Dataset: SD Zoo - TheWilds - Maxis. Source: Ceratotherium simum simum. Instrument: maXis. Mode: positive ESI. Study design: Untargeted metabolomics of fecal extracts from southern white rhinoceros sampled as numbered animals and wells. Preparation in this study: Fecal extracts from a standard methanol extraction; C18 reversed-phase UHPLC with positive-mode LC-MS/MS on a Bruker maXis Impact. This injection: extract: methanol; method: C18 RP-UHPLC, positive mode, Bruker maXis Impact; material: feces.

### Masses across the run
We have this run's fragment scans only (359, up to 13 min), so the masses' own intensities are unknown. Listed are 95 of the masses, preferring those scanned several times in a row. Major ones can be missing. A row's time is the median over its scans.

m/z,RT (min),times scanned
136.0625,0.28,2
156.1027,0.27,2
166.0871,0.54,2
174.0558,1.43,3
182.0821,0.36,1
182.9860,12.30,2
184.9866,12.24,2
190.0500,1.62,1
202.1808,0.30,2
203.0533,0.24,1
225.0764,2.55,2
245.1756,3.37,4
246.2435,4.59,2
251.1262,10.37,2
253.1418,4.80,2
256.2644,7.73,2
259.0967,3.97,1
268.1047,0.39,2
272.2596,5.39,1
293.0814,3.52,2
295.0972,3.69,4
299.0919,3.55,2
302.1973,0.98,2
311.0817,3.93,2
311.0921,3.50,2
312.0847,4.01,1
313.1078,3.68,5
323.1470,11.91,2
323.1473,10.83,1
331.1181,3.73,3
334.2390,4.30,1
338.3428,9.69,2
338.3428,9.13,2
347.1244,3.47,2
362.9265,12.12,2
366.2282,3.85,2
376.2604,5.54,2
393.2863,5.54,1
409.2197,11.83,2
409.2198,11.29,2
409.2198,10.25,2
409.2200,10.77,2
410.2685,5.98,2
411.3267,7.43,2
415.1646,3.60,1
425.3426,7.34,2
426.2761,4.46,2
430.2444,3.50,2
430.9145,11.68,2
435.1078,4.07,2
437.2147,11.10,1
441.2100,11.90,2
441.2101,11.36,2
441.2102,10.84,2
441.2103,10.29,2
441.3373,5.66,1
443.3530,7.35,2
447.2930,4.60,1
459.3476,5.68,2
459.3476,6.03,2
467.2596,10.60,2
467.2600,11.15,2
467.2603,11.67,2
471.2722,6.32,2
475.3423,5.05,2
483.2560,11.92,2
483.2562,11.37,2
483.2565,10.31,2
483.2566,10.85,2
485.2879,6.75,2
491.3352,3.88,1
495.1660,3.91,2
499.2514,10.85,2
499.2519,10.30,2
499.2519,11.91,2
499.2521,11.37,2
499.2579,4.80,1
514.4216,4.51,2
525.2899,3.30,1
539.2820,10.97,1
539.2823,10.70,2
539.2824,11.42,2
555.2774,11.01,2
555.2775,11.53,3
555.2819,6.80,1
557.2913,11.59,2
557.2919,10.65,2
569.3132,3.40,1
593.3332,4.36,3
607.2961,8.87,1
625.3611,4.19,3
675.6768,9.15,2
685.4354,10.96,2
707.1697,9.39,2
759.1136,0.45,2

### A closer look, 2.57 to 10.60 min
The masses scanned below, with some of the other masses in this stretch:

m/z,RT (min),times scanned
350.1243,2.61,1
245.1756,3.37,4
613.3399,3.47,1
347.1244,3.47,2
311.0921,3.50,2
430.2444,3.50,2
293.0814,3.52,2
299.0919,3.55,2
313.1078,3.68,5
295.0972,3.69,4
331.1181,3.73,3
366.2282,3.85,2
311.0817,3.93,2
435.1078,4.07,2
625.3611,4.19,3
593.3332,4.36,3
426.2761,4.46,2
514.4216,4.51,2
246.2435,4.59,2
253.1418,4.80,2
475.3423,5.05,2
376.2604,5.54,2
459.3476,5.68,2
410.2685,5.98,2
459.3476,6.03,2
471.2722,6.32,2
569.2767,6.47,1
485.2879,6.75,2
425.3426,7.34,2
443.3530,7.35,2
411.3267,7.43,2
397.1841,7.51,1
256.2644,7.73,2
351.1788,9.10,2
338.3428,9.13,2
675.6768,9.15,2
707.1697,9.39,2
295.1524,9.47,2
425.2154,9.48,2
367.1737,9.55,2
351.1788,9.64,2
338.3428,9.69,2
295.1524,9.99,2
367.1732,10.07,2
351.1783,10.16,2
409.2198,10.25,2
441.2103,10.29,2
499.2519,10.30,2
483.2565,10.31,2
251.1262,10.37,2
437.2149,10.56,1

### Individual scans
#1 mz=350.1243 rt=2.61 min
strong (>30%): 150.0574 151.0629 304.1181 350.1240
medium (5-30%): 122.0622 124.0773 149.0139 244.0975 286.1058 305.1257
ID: Ion formula probably C17H20NO7+.
Assigned peaks: 350.1240 C17H20NO7+ precursor | 304.1181 C16H18NO5+ loss of CH2O2 | 244.0975 C14H14NO3+ | 150.0574 C8H8NO2+ | 124.0773 C7H10NO+ | 122.0622 C7H8NO+

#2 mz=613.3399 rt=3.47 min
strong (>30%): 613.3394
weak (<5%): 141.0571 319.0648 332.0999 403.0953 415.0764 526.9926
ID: [M+Na]+ of C26H54O14, probably HO-PEG13-OH, OCCOCCOCCOCCOCCOCCOCCOCCOCCOCCOCCOCCOCCO. This ion alone may not settle the call.
Assigned peaks: 613.3394 C26H54NaO14+ precursor | 141.0571 C7H9O3+

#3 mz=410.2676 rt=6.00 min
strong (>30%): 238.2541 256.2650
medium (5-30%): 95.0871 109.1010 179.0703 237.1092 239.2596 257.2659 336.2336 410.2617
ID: Ion C19H41NO6P+, likely [M+H]+ of C19H40NO6P; structure open.
Assigned peaks: 336.2336 C16H35NO4P+ loss of C3H6O2 | 256.2650 C16H34NO+ | 238.2541 C16H32N+ | 109.1010 C8H13+ | 95.0871 C7H11+

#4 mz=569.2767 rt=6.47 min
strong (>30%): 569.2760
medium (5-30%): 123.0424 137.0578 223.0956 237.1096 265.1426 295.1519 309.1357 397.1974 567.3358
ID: Ion C33H37N4O5+, likely [M+H]+ of C33H36N4O5; structure open. This scan alone may not settle the call.
Candidates for C33H36N4O5 [M+H]+, with the chance of each: C=CC1C2=Cc3[nH]c(c(CCC(=O)O)c3C)C=c3[nH]c(c(C)c3CCC(=O)O)=Cc3[nH]c(c(=CO)c3C)=CC(=C1C)N2, p=15% | C=Cc1c2[nH]c(c1C)C=C1NC(Cc3[nH]c(c(CCC(=O)O)c3C)C=c3[nH]c(c(C)c3CCC(=O)O)=C2)C(C)=C1C=O, p=12% | C=Cc1c2[nH]c(c1C)C=c1[nH]c(c(CCC(=O)O)c1C)=Cc1[nH]c(c(C)c1CCC(=O)O)C=c1[nH]c(c(C)c1CO)=C2, p=3% | something else, p=70%
Assigned peaks: 569.2760 C33H37N4O5+ precursor | 309.1357 C17H17N4O2+ | 295.1519 C23H19+

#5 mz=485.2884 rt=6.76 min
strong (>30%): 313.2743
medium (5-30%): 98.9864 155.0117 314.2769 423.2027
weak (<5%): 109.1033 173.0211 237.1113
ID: Likely the lipid LPG 16:0 (C22H45O9P, [M+H]+).
Assigned peaks: 313.2743 C19H37O3+ | 173.0211 C3H10O6P+ | 155.0117 C3H8O5P+ | 109.1033 C8H13+ | 98.9864 H4O4P+

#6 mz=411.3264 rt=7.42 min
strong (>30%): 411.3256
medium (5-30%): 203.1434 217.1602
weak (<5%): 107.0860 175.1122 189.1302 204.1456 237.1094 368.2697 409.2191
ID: Ion formula probably C28H43O2+.
Assigned peaks: 411.3256 C28H43O2+ precursor | 217.1602 C15H21O+ | 203.1434 C14H19O+ | 189.1302 C13H17O+ | 175.1122 C12H15O+ | 107.0860 C8H11+

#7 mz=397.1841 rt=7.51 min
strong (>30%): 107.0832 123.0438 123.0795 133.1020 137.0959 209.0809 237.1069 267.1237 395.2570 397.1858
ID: Ion formula probably C18H30NaO8+. This spectrum alone may not be enough to confirm it.
Assigned peaks: 397.1858 C18H30NaO8+ precursor | 133.1020 C10H13+ | 123.0795 C6H12NaO+

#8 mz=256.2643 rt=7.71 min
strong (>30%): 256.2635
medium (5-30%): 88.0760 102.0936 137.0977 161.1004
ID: [M+H]+ of C16H33NO; a weak lead is Palmitamide, CCCCCCCCCCCCCCCC(N)=O or something close to it.
Candidates for C16H33NO [M+H]+, with the chance of each: Palmitamide, CCCCCCCCCCCCCCCC(N)=O, p=41% | N-(12-methyltridecyl)acetamide, CC(=O)NCCCCCCCCCCCC(C)C, p=8% | N-tetradecylacetamide, CCCCCCCCCCCCCCNC(C)=O, p=7% | something else, p=44%
Assigned peaks: 256.2635 C16H34NO+ precursor | 102.0936 C5H12NO+ | 88.0760 C4H10NO+

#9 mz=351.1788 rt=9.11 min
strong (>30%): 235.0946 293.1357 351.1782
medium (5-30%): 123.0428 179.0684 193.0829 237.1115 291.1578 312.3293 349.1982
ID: Ion C17H28NaO6+, likely [M+Na]+ of C17H28O6; structure open.
Assigned peaks: 351.1782 C17H28NaO6+ precursor | 293.1357 C14H22NaO5+ loss of C3H6O | 291.1578 C15H24NaO4+ loss of C2H4O2 | 235.0946 C11H16NaO4+

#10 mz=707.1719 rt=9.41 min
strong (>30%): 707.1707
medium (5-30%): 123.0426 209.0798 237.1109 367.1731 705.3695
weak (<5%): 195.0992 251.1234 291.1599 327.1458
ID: Tentative formulas, best first: C30H37NaO16P+, score 0.08. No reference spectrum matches.

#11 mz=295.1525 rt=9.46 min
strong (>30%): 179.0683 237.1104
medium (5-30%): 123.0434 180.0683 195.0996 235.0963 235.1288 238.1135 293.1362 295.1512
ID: Ion formula probably C14H24NaO5+.
Candidates for C14H24O5 [M+Na]+, with the chance of each: 1,2-bis[(4S)-2,2-dimethyl-1,3-dioxolan-4-yl]but-3-en-2-ol, C=CC(O)(CC1COC(C)(C)O1)C1COC(C)(C)O1, p=16% | something else, p=84%
Assigned peaks: 295.1512 C14H24NaO5+ precursor | 235.0963 C11H16NaO4+ loss of C3H8O | 195.0996 C9H16NaO3+

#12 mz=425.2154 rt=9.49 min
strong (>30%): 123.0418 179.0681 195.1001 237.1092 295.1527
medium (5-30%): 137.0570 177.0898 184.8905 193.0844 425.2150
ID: Ion C20H34NaO8+, likely [M+Na]+ of C20H34O8; structure open.
Assigned peaks: 425.2150 C20H34NaO8+ precursor | 295.1527 C14H24NaO5+ | 195.1001 C9H16NaO3+ | 193.0844 C9H14NaO3+ | 177.0898 C9H14NaO2+

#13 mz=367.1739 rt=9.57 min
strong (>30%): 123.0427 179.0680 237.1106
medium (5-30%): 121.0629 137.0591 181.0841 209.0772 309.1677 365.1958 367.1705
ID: Ion C17H28NaO7+, likely [M+Na]+ of C17H28O7; structure open. This scan alone may not settle the call.
Assigned peaks: 309.1677 C15H26NaO5+ loss of C2H2O2 | 181.0841 C8H14NaO3+ | 121.0629 C6H10NaO+

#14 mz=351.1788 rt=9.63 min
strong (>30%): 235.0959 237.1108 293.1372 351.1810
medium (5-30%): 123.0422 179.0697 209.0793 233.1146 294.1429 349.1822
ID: Ion C17H28NaO6+, likely [M+Na]+ of C17H28O6; structure open.
Assigned peaks: 351.1810 C17H28NaO6+ precursor | 293.1372 C14H22NaO5+ loss of C3H6O | 235.0959 C11H16NaO4+ | 233.1146 C12H18NaO3+ | 209.0793 C9H14NaO4+

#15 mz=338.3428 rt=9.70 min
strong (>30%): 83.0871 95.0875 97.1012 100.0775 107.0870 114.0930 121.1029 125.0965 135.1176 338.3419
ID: Ion C22H44NO+, likely [M+H]+ of C22H43NO; structure open. Likely class: Fatty Acyls.
Assigned peaks: 338.3419 C22H44NO+ precursor | 135.1176 C10H15+ | 125.0965 C8H13O+ | 121.1029 C9H13+ | 114.0930 C6H12NO+ | 107.0870 C8H11+ | 100.0775 C5H10NO+ | 97.1012 C7H13+ | 95.0875 C7H11+ | 83.0871 C6H11+

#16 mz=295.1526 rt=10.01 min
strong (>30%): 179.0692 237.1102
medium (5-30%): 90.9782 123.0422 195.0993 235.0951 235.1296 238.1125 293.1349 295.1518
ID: Ion formula probably C14H24NaO5+.
Candidates for C14H24O5 [M+Na]+, with the chance of each: 1,2-bis[(4S)-2,2-dimethyl-1,3-dioxolan-4-yl]but-3-en-2-ol, C=CC(O)(CC1COC(C)(C)O1)C1COC(C)(C)O1, p=16% | something else, p=84%
Assigned peaks: 295.1518 C14H24NaO5+ precursor | 235.0951 C11H16NaO4+ loss of C3H8O | 195.0993 C9H16NaO3+

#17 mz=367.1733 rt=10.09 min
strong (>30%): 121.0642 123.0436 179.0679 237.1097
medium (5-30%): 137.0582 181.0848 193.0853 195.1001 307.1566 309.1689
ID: Ion C17H28NaO7+, likely [M+Na]+ of C17H28O7; structure open. This scan alone may not settle the call.
Assigned peaks: 309.1689 C15H26NaO5+ loss of C2H2O2 | 195.1001 C9H16NaO3+ | 193.0853 C9H14NaO3+ | 181.0848 C8H14NaO3+ | 121.0642 C6H10NaO+

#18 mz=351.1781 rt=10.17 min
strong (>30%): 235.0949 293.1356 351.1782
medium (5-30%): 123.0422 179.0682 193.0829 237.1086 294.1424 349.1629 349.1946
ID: Ion C17H28NaO6+, likely [M+Na]+ of C17H28O6; structure open. This scan alone may not settle the call.
Assigned peaks: 351.1782 C17H28NaO6+ precursor | 293.1356 C14H22NaO5+ loss of C3H6O | 235.0949 C11H16NaO4+

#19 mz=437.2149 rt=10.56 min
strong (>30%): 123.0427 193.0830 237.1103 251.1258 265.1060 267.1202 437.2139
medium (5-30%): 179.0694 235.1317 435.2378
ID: Ion C21H34NaO8+, likely [M+Na]+ of C21H34O8; structure open. This scan alone may not settle the call.
Assigned peaks: 267.1202 C12H20NaO5+ | 265.1060 C12H18NaO5+ | 251.1258 C12H20NaO4+ | 235.1317 C12H20NaO3+

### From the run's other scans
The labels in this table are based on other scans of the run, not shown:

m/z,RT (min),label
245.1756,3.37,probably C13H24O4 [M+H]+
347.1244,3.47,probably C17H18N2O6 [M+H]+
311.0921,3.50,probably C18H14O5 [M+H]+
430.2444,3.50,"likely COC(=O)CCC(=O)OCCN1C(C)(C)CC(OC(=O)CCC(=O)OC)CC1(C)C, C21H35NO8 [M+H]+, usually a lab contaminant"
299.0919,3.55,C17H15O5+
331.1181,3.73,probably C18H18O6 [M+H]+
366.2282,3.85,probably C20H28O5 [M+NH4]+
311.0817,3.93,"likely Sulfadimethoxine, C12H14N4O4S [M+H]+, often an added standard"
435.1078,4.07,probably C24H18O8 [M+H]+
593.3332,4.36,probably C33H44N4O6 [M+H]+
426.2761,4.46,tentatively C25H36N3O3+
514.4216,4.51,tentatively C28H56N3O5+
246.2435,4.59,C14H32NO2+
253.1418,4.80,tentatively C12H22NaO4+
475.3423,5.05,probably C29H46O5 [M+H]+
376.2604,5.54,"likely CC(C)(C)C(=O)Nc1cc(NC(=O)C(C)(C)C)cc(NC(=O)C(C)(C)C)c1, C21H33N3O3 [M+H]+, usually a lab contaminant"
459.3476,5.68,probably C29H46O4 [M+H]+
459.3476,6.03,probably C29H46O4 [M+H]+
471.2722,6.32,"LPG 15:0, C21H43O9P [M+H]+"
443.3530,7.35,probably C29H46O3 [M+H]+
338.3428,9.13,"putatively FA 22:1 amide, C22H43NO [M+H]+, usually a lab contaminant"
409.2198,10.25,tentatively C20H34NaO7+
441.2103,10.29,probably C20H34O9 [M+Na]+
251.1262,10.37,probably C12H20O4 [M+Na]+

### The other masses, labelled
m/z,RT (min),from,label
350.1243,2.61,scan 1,tentatively C17H20NO7+
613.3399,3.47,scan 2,"likely HO-PEG13-OH, C26H54O14 [M+Na]+, usually a lab contaminant"
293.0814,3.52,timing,probably [M+H-H2O]+ of the molecule that gives 311.0921 (C18H14O5)
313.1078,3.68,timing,probably [M+H-H2O]+ of the molecule that gives 331.1181 (C18H18O6)
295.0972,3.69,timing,probably [M+H-2H2O]+ of the molecule that gives 331.1181 (C18H18O6)
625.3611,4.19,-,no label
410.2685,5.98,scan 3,probably C19H40NO6P [M+H]+
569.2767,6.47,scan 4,probably C33H36N4O5 [M+H]+
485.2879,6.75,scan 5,"likely LPG 16:0, C22H45O9P [M+H]+"
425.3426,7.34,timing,probably [M+H-H2O]+ of the molecule that gives 443.3530 (C29H46O3)
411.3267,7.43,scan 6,tentatively C28H43O2+
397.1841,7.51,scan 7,tentatively C18H30NaO8+
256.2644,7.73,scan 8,"tentatively Palmitamide or an isomer, C16H33NO [M+H]+, usually a lab contaminant"
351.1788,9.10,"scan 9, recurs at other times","probably C17H28O6 [M+Na]+ (perhaps background, or a peak's tail)"
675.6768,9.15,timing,"probably [2M+H]+ of the molecule that gives 338.3428 (putatively FA 22:1 amide), usually a lab contaminant"
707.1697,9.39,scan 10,no label
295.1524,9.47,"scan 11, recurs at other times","tentatively C14H24NaO5+ (perhaps background, or a peak's tail)"
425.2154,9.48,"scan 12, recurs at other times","probably C20H34O8 [M+Na]+ (perhaps background, or a peak's tail)"
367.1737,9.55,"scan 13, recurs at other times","probably C17H28O7 [M+Na]+ (perhaps background, or a peak's tail)"
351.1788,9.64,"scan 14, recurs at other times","probably C17H28O6 [M+Na]+ (perhaps background, or a peak's tail)"
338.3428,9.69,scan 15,probably C22H43NO [M+H]+
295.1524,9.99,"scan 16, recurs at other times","tentatively C14H24NaO5+ (perhaps background, or a peak's tail)"
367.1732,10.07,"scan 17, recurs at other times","probably C17H28O7 [M+Na]+ (perhaps background, or a peak's tail)"
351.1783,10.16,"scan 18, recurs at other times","probably C17H28O6 [M+Na]+ (perhaps background, or a peak's tail)"
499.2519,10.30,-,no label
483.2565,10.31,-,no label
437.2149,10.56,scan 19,probably C21H34O8 [M+Na]+

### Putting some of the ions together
- At 3.50 min, 2 masses probably come from one molecule, C18H14O5: 311.0921 [M+H]+ and 293.0814 [M+H-H2O]+.
- At 3.73 min, 3 masses probably come from one molecule, C18H18O6: 331.1181 [M+H]+, 313.1078 [M+H-H2O]+ and 295.0972 [M+H-2H2O]+.
- At 7.35 min, 2 masses probably come from one molecule, C29H46O3: 443.3530 [M+H]+ and 425.3426 [M+H-H2O]+.
- At 9.13 min, 2 masses probably come from one molecule, putatively FA 22:1 amide (C22H43NO), usually a lab contaminant: 338.3428 [M+H]+ and 675.6768 [2M+H]+.